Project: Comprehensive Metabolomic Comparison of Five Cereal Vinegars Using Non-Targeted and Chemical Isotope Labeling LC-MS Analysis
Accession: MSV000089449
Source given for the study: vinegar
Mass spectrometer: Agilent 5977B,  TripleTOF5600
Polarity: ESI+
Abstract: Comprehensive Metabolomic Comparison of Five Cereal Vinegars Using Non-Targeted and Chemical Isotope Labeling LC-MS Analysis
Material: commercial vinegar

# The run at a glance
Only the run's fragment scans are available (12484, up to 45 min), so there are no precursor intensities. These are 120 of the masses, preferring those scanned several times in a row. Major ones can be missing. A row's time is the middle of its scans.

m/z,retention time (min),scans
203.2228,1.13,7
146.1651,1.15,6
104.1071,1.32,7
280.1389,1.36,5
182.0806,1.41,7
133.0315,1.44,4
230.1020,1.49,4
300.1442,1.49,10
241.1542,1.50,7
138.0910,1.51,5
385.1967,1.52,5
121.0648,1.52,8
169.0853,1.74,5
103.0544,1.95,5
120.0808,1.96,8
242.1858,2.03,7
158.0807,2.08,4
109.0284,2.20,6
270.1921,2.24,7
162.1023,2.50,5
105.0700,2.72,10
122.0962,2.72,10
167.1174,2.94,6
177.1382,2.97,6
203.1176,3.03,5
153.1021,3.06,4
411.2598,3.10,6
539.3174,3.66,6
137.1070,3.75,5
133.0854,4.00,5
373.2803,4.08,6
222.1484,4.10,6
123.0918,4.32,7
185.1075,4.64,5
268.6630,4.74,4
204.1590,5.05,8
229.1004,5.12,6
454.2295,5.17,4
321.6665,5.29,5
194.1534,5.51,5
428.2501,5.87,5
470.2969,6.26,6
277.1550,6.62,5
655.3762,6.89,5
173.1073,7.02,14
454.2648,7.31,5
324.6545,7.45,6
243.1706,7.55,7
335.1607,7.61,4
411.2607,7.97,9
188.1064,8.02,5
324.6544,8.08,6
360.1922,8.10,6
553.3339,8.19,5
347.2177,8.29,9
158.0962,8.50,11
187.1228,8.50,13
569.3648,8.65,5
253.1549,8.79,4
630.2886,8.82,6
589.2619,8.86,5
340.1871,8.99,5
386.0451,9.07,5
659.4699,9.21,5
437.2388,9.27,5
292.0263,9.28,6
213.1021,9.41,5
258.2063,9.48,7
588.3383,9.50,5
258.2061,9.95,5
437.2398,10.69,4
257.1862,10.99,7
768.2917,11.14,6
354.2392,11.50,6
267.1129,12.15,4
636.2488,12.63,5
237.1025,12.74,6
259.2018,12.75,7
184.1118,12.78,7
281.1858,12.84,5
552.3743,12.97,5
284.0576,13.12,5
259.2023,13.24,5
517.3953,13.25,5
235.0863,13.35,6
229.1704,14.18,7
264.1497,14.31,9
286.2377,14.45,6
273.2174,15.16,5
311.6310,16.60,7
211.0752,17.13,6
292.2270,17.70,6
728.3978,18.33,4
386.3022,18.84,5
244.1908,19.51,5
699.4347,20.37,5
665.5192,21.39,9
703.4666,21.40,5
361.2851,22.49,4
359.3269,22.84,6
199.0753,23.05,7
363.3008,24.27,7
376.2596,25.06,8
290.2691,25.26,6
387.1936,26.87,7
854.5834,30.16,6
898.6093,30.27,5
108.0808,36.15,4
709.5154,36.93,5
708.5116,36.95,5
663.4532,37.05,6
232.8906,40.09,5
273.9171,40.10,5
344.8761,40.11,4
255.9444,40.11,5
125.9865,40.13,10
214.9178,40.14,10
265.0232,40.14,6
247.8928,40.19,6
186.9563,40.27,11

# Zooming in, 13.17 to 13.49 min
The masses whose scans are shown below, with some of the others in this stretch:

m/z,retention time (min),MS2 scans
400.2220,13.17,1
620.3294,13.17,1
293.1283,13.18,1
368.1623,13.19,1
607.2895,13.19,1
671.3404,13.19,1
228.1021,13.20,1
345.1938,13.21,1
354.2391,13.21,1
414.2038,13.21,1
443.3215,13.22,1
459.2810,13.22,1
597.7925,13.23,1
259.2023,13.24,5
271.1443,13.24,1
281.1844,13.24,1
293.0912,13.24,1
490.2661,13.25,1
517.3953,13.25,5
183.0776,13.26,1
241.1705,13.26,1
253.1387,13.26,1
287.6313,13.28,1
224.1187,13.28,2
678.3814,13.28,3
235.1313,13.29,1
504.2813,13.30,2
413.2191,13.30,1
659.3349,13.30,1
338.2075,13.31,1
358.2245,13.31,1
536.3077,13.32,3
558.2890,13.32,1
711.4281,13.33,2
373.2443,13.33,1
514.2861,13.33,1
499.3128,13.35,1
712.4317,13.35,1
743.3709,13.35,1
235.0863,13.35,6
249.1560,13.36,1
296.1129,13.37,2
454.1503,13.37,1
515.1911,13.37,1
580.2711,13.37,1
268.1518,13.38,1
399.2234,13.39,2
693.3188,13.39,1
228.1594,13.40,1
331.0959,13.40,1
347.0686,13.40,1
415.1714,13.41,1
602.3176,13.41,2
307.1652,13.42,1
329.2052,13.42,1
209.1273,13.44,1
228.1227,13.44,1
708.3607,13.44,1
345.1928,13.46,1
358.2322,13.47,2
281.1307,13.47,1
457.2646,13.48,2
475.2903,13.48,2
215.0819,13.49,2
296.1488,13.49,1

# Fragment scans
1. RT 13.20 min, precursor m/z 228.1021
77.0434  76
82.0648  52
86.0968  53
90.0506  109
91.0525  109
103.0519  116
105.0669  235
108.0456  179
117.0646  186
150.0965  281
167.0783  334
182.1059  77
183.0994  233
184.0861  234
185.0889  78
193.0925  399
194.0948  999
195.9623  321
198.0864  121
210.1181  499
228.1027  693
Ion formula probably C14H14NO2+. Another ion of the same compound would help confirm this. Much of the strong signal is not assigned to this ion.

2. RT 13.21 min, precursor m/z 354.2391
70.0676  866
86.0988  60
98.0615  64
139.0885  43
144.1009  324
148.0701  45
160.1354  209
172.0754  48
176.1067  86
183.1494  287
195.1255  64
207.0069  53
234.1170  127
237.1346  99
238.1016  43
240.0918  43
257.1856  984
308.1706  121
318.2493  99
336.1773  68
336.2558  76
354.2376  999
Ion formula probably C18H32N3O4+. Confidence 0.56.
Fragment ions: 144.1009 C7H14NO2+; 172.0754 C11H10NO+; 176.1067 C11H14NO+; 183.1494 C10H19N2O+; 237.1346 C13H19NO3+•; 257.1856 C13H25N2O3+ (C5H7NO lost); 354.2376 C18H32N3O4+ (precursor)

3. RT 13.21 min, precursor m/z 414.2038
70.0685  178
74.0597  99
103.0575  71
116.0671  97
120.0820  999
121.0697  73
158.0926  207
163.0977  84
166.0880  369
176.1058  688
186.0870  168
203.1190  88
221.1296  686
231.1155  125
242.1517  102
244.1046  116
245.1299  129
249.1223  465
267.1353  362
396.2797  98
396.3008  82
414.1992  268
[M+H]+ of C22H27N3O5; probably Phe-Thr-Phe, CC(O)C(NC(=O)C(N)Cc1ccccc1)C(=O)NC(Cc1ccccc1)C(=O)O or a near isomer. Confidence 0.71. Likely class: Polypeptides.
Fragment ions: 74.0597 C3H8NO+; 120.0820 C8H10N+; 158.0926 C6H12N3O2+; 163.0977 C7H15O4+; 176.1058 C11H14NO+; 186.0870 C7H12N3O3+; 203.1190 C12H15N2O+; 221.1296 C12H17N2O2+; 231.1155 C18H15+; 244.1046 C10H16N2O5+•; 245.1299 C14H17N2O2+; 249.1223 C13H17N2O3+; 267.1353 C13H19N2O4+; 414.1992 C22H28N3O5+ (precursor)

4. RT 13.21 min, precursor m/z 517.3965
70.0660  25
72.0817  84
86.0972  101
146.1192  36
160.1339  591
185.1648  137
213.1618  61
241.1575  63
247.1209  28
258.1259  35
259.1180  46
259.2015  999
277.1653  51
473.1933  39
Composition C26H53N4O6+; not identified further. Confidence 0.99. Likely class: Carboxylic acids and derivatives.
Fragment ions: 72.0817 C4H10N+; 86.0972 C5H12N+; 160.1339 C8H18NO2+; 185.1648 C10H21N2O+; 259.2015 C13H27N2O3+

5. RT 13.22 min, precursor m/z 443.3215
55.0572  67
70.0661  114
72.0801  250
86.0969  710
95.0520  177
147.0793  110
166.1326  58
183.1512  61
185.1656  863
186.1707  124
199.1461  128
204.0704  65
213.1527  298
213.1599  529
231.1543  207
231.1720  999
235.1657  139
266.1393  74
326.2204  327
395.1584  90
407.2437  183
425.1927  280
C22H43N4O5+; most likely C22H42N4O5 as [M+H]+. No structure assigned. Confidence 0.92. Likely class: Polypeptides.
Structure candidates for C22H42N4O5 [M+H]+, most likely first: CC(C)CC(NC(=O)C(NC(=O)C(CC(C)C)NC(=O)C(N)C(C)C)C(C)C)C(=O)O 0.11; other 0.89
Fragment ions: 70.0661 C4H8N+; 72.0801 C4H10N+; 86.0969 C5H12N+; 185.1656 C10H21N2O+; 213.1527 C15H19N+•; 213.1599 C11H21N2O2+; 231.1720 C11H23N2O3+; 235.1657 C10H23N2O4+

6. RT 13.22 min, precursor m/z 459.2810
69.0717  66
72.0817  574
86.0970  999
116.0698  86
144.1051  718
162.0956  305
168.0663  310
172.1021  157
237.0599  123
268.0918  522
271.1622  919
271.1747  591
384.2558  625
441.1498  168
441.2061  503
Low-mass fragments fit 116.0698 C5H10NO2+, 86.0970 C5H12N+, 72.0817 C4H10N+. Often a marker: 86.0970 (leucine or isoleucine immonium); isomers are possible.

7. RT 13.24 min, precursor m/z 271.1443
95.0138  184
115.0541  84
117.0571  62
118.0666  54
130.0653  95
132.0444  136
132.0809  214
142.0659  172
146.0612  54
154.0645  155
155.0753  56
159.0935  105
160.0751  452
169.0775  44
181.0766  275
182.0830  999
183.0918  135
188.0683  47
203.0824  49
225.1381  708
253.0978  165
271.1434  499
C16H19N2O2+; most likely C16H18N2O2 as [M+H]+. No structure assigned. Confidence 0.90.
Fragment ions: 95.0138 C5H3O2+; 115.0541 C9H7+; 130.0653 C9H8N+; 132.0444 C8H6NO+; 132.0809 C9H10N+; 142.0659 C10H8N+; 146.0612 C9H8NO+; 154.0645 C11H8N+; 160.0751 C10H10NO+; 181.0766 C12H9N2+ (C4H10O2 lost); 182.0830 C12H10N2+•; 183.0918 C12H11N2+ (C4H8O2 lost); 203.0824 C11H11N2O2+ (C5H8 lost); 225.1381 C15H17N2+ (CH2O2 lost); 271.1434 C16H19N2O2+ (precursor)

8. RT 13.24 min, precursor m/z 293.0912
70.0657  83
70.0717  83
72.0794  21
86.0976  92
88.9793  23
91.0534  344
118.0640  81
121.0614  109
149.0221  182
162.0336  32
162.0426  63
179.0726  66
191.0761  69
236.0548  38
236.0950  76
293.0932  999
Tentative formulas, best first: C17H13N2O3+ 0.73. The first would be C17H12N2O3 as [M+H]+. Under C17H13N2O3+: fragment formulas: 149.0221 C8H5O3+, 118.0640 C8H8N+, 91.0534 C7H7+.

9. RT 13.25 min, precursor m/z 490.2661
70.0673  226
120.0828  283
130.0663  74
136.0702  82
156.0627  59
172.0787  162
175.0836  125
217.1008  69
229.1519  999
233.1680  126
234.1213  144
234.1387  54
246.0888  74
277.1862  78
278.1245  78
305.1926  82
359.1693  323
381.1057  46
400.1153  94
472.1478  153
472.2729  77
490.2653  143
Ion formula probably C24H36N5O6+. Confidence 0.57.
Structure candidates for C24H35N5O6 [M+H]+, most likely first: CCC(C)C(NC(=O)C1CCCN1C(=O)C(Cc1ccccc1)NC(=O)C(N)CC(N)=O)C(=O)O (in silico) 0.05; CC(C)CC(NC(=O)C1CCCN1C(=O)C(Cc1ccccc1)NC(=O)C(N)CC(N)=O)C(=O)O (in silico) 0.03; CCC(C)C(NC(=O)C1CCCN1C(=O)C(CC(N)=O)NC(=O)C(N)Cc1ccccc1)C(=O)O (in silico) 0.03; other 0.89
Fragment ions: 130.0663 C9H8N+; 175.0836 C5H11N4O3+; 217.1008 C17H13+; 277.1862 C11H25N4O4+; 278.1245 C12H16N5O3+; 359.1693 C18H23N4O4+; 490.2653 C24H36N5O6+ (precursor)

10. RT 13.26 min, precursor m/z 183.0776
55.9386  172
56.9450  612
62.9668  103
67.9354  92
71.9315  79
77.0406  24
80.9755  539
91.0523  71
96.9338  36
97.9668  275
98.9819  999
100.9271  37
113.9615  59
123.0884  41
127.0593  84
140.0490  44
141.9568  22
Ion formula probably C6H16O4P+. The call may need more than this one scan. Much of the strong signal is not assigned to this ion.

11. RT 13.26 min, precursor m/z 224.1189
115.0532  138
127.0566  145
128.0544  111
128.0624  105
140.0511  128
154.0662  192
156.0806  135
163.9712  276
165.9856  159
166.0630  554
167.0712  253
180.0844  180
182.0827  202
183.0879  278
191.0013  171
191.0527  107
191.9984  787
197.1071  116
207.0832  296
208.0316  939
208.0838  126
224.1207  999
Losses from the precursor: HCN to 197.1071. Low-mass fragments fit 156.0806 C11H10N+.

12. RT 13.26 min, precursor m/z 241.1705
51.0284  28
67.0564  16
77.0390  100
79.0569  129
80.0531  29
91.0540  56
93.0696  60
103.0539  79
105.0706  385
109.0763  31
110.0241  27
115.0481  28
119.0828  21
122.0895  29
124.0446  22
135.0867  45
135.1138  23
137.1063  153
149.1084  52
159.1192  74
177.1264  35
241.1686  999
Ion formula probably C16H21N2+. Confidence 0.83.
Fragment ions: 77.0390 C6H5+; 91.0540 C7H7+; 93.0696 C7H9+; 103.0539 C8H7+; 105.0706 C8H9+; 109.0763 C6H9N2+; 137.1063 C8H13N2+; 149.1084 C9H13N2+ (C7H8 lost); 241.1686 C16H21N2+ (precursor)

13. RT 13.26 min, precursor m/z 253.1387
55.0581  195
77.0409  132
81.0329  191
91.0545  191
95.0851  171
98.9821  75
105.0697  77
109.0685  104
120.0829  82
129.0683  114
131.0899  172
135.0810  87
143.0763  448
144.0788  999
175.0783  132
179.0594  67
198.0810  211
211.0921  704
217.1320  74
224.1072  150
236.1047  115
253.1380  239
Losses from the precursor: C3H6 to 211.0921. Low-mass fragments fit 135.0810 C9H11O+, 105.0697 C8H9+, 95.0851 C7H11+, 91.0545 C7H7+. Often a marker: 91.0545 (benzyl or tropylium); isomers are possible.

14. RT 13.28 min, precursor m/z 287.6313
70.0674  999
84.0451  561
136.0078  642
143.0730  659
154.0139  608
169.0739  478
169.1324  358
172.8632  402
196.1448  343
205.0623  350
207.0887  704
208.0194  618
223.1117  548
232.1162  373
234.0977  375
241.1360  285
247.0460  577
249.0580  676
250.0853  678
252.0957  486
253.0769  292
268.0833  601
Low-mass fragments fit 84.0451 C4H6NO+. Often a marker: 84.0451 (glutamate or glutamine fragment); isomers are possible.

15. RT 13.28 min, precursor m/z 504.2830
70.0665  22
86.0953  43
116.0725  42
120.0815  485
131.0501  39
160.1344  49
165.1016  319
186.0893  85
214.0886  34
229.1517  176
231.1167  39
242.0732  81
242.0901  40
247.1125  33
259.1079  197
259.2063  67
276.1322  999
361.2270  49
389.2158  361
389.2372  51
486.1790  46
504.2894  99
C25H38N5O6+; most likely C25H37N5O6 as [M+H]+. No structure assigned. Confidence 0.97. Likely class: Carboxylic acids and derivatives.
Fragment ions: 86.0953 C5H12N+; 120.0815 C8H10N+; 160.1344 C8H18NO2+; 165.1016 C9H13N2O+; 259.1079 C14H15N2O3+; 259.2063 C18H27O+; 361.2270 C24H29N2O+; 389.2158 C20H29N4O4+; 389.2372 C17H33N4O6+

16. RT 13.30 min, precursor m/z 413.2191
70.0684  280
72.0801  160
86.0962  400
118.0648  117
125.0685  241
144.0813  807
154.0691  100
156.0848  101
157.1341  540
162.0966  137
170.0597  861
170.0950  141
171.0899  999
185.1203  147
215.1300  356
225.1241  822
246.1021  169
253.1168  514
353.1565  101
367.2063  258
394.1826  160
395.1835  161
Low-mass fragments fit 157.1341 C8H17N2O+, 144.0813 C10H10N+, 118.0648 C8H8N+, 86.0962 C5H12N+, 72.0801 C4H10N+. Often a marker: 86.0962 (leucine or isoleucine immonium); isomers are possible. Tentative formulas, best first: C22H29N4O4+ 0.09.

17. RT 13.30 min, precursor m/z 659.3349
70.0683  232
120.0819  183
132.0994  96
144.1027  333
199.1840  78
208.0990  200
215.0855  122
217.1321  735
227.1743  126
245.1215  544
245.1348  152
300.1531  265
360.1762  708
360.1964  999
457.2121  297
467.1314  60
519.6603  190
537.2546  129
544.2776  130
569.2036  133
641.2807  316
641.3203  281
Low-mass fragments fit 144.1027 C7H14NO2+, 120.0819 C8H10N+. Often a marker: 120.0819 (phenylalanine immonium); isomers are possible. Tentative formulas, best first: C38H47N2O8+ 0.19.

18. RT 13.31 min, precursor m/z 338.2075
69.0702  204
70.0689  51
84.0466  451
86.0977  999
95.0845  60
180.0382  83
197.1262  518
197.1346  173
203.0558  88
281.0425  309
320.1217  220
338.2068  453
Low-mass fragments fit 86.0977 C5H12N+, 69.0702 C5H9+. Often a marker: 86.0977 (leucine or isoleucine immonium); isomers are possible.

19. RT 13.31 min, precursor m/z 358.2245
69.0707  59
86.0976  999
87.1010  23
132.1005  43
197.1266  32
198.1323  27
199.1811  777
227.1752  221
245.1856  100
Low-mass fragments fit 86.0976 C5H12N+, 69.0707 C5H9+. Often a marker: 86.0976 (leucine or isoleucine immonium); isomers are possible.

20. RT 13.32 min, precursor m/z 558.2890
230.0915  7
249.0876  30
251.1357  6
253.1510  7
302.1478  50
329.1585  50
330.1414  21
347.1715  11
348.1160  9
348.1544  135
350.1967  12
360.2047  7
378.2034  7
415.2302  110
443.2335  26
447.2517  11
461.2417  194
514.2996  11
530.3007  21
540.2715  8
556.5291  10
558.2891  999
C26H41N5NaO7+; most likely C26H41N5O7 as [M+Na]+. No structure assigned. Confidence 0.98. Likely class: Polypeptides.
Structure candidates for C26H41N5O7 [M+Na]+, most likely first: CCC(C)C(NC(=O)C(NC(=O)C1CCCN1C(=O)C1CCC(=O)N1)C(C)C)C(=O)N1CCCC1C(=O)O (in silico) 0.07; CC(C)CC(NC(=O)C(NC(=O)C1CCCN1C(=O)C1CCC(=O)N1)C(C)C)C(=O)N1CCCC1C(=O)O (in silico) 0.04; other 0.89
Fragment ions: 348.1160 C14H19N3NaO6+; 415.2302 C20H32N4NaO4+; 447.2517 C24H35N2O6+; 461.2417 C23H33N4O6+ (C3H8NNaO lost); 514.2996 C25H41N5NaO5+ (CO2 lost); 558.2891 C26H41N5NaO7+ (precursor)

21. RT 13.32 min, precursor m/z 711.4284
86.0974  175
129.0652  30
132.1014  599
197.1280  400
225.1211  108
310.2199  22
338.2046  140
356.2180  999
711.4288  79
Composition C34H59N6O10+; not identified further. Confidence 0.96.
Fragment ions: 86.0974 C5H12N+; 132.1014 C6H14NO2+; 197.1280 C10H17N2O2+; 338.2046 C12H28N5O6+; 356.2180 C17H30N3O5+; 711.4288 C34H59N6O10+ (precursor)

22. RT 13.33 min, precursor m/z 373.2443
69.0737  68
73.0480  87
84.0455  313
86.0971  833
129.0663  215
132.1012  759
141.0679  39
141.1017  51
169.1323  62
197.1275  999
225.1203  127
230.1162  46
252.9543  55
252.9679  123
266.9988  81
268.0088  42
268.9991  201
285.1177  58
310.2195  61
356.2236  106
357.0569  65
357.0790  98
C17H33N4O5+; most likely C17H32N4O5 as [M+H]+. No structure assigned. Confidence 0.78.
Fragment ions: 84.0455 C4H6NO+; 86.0971 C5H12N+; 129.0663 C5H9N2O2+; 132.1012 C6H14NO2+; 141.1017 C7H13N2O+; 169.1323 C9H17N2O+; 197.1275 C10H17N2O2+; 225.1203 C6H17N4O5+; 230.1162 C14H16NO2+

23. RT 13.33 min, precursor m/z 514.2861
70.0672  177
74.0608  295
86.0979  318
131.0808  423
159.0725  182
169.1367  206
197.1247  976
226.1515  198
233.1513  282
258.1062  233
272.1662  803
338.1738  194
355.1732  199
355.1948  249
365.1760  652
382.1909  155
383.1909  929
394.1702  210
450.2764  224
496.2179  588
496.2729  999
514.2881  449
Ion formula probably C23H40N5O8+. Confidence 0.54.
Fragment ions: 74.0608 C3H8NO+; 131.0808 C5H11N2O2+; 197.1247 C5H17N4O4+; 226.1515 C6H20N5O4+; 233.1513 C10H21N2O4+; 272.1662 C17H22NO2+; 355.1732 C18H27O7+; 365.1760 C21H23N3O3+•; 382.1909 C13H28N5O8+; 383.1909 C17H27N4O6+; 496.2729 C23H38N5O7+ (H2O lost); 514.2881 C23H40N5O8+ (precursor)

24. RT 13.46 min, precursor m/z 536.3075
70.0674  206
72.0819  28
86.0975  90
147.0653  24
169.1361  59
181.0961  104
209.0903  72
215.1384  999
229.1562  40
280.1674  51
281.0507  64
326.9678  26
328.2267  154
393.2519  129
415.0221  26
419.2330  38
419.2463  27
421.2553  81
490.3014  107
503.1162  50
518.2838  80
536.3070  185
Elutes with scan 20, and together they fit one molecule, C26H41N5O7, as [M+Na]+ there and [M+H]+ here. That would make the ion C26H42N5O7+.
Fragment ions: 86.0975 C5H12N+; 215.1384 C10H19N2O3+; 229.1562 C11H21N2O3+; 281.0507 C10H9N4O6+; 328.2267 C21H30NO2+; 490.3014 C25H40N5O5+ (CH2O2 lost); 536.3070 C26H42N5O7+ (precursor)

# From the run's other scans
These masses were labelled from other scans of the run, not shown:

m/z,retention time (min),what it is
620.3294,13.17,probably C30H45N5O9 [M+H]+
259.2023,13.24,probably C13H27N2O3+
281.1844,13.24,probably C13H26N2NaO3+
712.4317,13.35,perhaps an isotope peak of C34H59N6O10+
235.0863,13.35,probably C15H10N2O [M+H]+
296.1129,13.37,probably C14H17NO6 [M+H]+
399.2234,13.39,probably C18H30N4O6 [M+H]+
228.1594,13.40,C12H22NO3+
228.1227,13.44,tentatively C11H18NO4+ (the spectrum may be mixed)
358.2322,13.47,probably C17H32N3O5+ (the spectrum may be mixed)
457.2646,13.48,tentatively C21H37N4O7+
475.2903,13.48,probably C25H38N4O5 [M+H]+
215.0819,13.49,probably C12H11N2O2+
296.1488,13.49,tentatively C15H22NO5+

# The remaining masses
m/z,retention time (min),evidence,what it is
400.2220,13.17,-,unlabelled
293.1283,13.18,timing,probably [M+Na]+ of the molecule that gives 271.1443 (C16H18N2O2)
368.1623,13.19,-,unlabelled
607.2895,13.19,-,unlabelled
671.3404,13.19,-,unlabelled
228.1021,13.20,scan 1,tentatively C14H14NO2+ (the spectrum may be mixed)
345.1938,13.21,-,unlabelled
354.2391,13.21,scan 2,tentatively C18H32N3O4+
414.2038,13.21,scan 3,"likely Phe-Thr-Phe or an isomer, C22H27N3O5 [M+H]+"
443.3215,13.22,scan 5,probably C22H42N4O5 [M+H]+
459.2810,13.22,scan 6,unlabelled
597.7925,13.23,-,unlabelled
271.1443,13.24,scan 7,probably C16H18N2O2 [M+H]+
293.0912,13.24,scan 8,unlabelled
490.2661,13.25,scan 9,tentatively C24H36N5O6+
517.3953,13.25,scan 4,C26H53N4O6+
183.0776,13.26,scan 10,tentatively C6H16O4P+ (the spectrum may be mixed)
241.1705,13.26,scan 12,tentatively C16H21N2+
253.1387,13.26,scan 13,unlabelled
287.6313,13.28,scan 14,unlabelled
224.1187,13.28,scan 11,unlabelled
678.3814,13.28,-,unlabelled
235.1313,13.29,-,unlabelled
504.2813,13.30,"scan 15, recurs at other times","probably C25H37N5O6 [M+H]+ (perhaps background, or a peak's tail)"
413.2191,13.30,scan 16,unlabelled
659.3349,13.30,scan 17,unlabelled
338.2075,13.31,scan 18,unlabelled
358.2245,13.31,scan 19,unlabelled
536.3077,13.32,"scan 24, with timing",probably [M+H]+ of the molecule that gives 558.2890 (C26H41N5O7)
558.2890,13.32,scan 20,probably C26H41N5O7 [M+Na]+
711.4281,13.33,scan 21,C34H59N6O10+
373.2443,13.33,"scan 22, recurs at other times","probably C17H32N4O5 [M+H]+ (perhaps background, or a peak's tail)"
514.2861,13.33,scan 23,tentatively C23H40N5O8+
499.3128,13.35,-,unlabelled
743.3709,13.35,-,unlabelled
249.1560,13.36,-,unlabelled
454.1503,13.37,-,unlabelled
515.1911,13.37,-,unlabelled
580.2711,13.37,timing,probably [M+2Na-H]+ of the molecule that gives 558.2890 (C26H41N5O7)
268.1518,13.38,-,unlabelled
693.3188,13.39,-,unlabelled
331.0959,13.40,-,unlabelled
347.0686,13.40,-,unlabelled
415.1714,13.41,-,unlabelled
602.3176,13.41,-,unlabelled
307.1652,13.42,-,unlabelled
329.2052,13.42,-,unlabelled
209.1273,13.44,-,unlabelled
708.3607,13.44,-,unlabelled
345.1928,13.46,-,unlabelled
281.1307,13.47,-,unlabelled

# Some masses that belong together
- At 13.24 min, 2 masses probably come from one molecule, C16H18N2O2: 271.1443 [M+H]+ and 293.1283 [M+Na]+.
- At 13.32 min, 3 masses probably come from one molecule, C26H41N5O7: 558.2890 [M+Na]+, 536.3077 [M+H]+ and 580.2711 [M+2Na-H]+.